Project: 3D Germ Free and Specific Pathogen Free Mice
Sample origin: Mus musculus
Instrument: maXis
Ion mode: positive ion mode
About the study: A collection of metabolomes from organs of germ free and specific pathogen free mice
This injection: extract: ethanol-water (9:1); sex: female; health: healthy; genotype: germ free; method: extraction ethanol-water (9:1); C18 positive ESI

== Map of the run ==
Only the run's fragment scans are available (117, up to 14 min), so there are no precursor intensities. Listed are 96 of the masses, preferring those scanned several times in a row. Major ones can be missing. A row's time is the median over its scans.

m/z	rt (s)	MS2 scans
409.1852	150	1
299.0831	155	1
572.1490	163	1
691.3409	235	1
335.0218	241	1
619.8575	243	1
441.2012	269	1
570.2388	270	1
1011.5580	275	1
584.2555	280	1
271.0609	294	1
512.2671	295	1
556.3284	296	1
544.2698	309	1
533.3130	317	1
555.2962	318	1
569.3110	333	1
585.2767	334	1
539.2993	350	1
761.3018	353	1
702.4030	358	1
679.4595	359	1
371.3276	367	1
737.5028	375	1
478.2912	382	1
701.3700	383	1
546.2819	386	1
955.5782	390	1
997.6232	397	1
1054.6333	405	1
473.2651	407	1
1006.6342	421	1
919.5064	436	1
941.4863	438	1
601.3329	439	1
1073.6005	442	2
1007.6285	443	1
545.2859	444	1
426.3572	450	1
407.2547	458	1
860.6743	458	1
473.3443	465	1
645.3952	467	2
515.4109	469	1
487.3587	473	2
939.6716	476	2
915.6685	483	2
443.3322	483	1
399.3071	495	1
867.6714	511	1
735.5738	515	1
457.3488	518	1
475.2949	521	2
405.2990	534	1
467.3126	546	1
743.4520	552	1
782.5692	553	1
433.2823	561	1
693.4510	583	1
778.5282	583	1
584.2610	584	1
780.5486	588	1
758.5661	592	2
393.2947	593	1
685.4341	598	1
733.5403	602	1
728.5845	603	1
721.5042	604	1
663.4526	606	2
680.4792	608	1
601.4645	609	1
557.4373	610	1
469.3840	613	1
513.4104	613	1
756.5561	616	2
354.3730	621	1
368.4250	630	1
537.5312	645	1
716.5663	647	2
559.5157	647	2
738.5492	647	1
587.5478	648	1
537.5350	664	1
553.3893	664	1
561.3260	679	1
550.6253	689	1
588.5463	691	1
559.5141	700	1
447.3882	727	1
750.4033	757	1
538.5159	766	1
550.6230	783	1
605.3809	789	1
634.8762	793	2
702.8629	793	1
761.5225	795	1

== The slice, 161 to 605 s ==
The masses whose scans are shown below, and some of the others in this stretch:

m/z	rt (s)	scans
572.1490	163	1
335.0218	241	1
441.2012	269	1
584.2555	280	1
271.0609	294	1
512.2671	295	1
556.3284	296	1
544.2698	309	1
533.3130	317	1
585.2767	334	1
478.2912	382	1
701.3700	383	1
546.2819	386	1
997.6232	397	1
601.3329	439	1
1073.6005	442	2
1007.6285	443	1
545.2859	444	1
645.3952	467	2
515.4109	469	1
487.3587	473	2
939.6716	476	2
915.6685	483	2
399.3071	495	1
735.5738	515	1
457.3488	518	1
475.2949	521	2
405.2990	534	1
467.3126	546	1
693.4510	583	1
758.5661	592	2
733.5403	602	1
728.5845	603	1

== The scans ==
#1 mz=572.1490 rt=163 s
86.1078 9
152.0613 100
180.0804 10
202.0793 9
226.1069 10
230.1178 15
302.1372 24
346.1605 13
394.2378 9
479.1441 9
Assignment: Ion formula probably C20H27N7O11P+. Confidence 0.60.
Chance of each structure for C20H26N7O11P [M+H]+: Cc1cn(C2CC(OP(=O)(O)OCC3OC(n4cnc5c(=O)[nH]c(N)nc54)CC3O)C(CO)O2)c(=O)[nH]c1=O: 0.19; Cc1cn(C2CC(CO)C(OP(=O)(O)OCC3OC(n4cnc5c(=O)[nH]c(N)nc54)CC3O)O2)c(=O)[nH]c1=O: 0.06; Cc1cn(C2CC(O)C(COP(=O)(O)OC3CC(n4cnc5c(=O)[nH]c(N)nc54)OC3CO)O2)c(=O)[nH]c1=O: 0.03; not listed: 0.72
Assigned peaks: 152.0613 C12H8+•; 180.0804 C13H10N+; 479.1441 C19H24N6O7P+ (loss of CH3NO4)

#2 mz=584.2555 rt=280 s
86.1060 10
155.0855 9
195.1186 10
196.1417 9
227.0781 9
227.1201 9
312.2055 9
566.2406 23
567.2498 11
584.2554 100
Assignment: Likely formula C29H35ClFN7O3 ([M+H]+, ion C29H36ClFN7O3+). Confidence 0.90.
Chance of each structure for C29H35ClFN7O3 [M+H]+: Sunvozertinib, C=CC(=O)Nc1cc(Nc2nccc(Nc3cc(Cl)c(F)cc3C(C)(C)O)n2)c(OC)cc1N1CCC(N(C)C)C1: 0.49; not listed: 0.51
Assigned peaks: 155.0855 C12H11+; 195.1186 C12H16FO+; 566.2406 C29H34ClFN7O2+ (loss of H2O); 567.2498 C29H35ClFN7O2+•; 584.2554 C29H36ClFN7O3+ precursor

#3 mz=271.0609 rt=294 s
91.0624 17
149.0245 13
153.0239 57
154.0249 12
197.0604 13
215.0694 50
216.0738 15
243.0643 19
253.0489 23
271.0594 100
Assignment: Ion formula probably C15H11O5+.

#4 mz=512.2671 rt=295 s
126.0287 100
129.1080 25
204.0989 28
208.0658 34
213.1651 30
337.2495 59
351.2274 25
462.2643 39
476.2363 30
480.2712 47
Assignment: Ion formula probably C26H42NO7S+. This scan alone may not settle the call.

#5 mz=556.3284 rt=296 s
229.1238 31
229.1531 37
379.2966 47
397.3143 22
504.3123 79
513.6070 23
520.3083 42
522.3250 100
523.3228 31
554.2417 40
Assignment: Precursor loses 2 H2O to 520.3083.

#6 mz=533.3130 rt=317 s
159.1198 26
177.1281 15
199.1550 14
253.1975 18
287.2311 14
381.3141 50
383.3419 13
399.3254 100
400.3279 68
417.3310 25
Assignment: Likely formula C27H48O8S ([M+H]+, ion C27H49O8S+). Some main peaks are unassigned, so the spectrum may be mixed.

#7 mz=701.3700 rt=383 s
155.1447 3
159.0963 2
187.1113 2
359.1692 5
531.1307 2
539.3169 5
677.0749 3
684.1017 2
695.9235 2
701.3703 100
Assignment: Ion formula probably C33H58NaO14+.

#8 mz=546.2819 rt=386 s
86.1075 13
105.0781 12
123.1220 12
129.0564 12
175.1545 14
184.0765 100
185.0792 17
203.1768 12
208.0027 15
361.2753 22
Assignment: Likely formula C26H44NO9P ([M+H]+, ion C26H45NO9P+). Confidence 0.70.
Assigned peaks: 129.0564 C9H7N+•; 184.0765 C12H10NO+; 361.2753 C23H37O3+

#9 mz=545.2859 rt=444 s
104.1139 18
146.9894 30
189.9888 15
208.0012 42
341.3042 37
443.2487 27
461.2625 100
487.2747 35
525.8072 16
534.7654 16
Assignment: Ion formula probably C25H47NaO9P+. Another ion of the same compound would help confirm this.

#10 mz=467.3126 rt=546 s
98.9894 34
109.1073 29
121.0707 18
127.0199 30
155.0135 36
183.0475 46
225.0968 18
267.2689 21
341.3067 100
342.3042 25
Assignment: Ion formula probably C23H48O7P+. This scan alone may not settle the call. Some main peaks are unassigned, so the spectrum may be mixed.

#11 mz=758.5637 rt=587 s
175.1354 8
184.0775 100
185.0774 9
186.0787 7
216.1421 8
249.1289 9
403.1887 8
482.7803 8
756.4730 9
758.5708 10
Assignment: Ion formula probably C42H81NO8P+. This scan alone may not settle the call.

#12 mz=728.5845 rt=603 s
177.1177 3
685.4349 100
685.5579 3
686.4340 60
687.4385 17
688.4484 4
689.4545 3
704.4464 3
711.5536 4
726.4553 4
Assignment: Ion formula probably C38H82NO11+. Some main peaks are unassigned, so the spectrum may be mixed.

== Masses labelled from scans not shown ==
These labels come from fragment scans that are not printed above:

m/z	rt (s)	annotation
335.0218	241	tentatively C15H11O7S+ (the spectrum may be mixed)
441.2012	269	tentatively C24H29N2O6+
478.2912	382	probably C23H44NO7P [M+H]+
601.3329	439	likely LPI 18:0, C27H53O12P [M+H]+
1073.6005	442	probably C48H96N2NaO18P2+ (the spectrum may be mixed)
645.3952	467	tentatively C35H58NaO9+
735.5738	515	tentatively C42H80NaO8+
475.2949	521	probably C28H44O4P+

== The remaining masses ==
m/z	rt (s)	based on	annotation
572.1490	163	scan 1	tentatively C20H27N7O11P+
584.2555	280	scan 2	probably C29H35ClFN7O3 [M+H]+
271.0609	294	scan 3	tentatively C15H11O5+
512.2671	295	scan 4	tentatively C26H42NO7S+
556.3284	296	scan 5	no label
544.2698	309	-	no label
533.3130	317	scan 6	probably C27H48O8S [M+H]+ (the spectrum may be mixed)
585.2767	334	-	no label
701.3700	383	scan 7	tentatively C33H58NaO14+
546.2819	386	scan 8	probably C26H44NO9P [M+H]+
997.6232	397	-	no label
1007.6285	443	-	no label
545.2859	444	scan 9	tentatively C25H47NaO9P+
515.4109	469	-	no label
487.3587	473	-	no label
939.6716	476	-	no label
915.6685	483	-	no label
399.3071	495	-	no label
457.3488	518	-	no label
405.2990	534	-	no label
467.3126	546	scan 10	tentatively C23H48O7P+ (the spectrum may be mixed)
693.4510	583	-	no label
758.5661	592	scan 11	tentatively C42H81NO8P+
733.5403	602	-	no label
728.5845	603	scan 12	tentatively C38H82NO11+ (the spectrum may be mixed)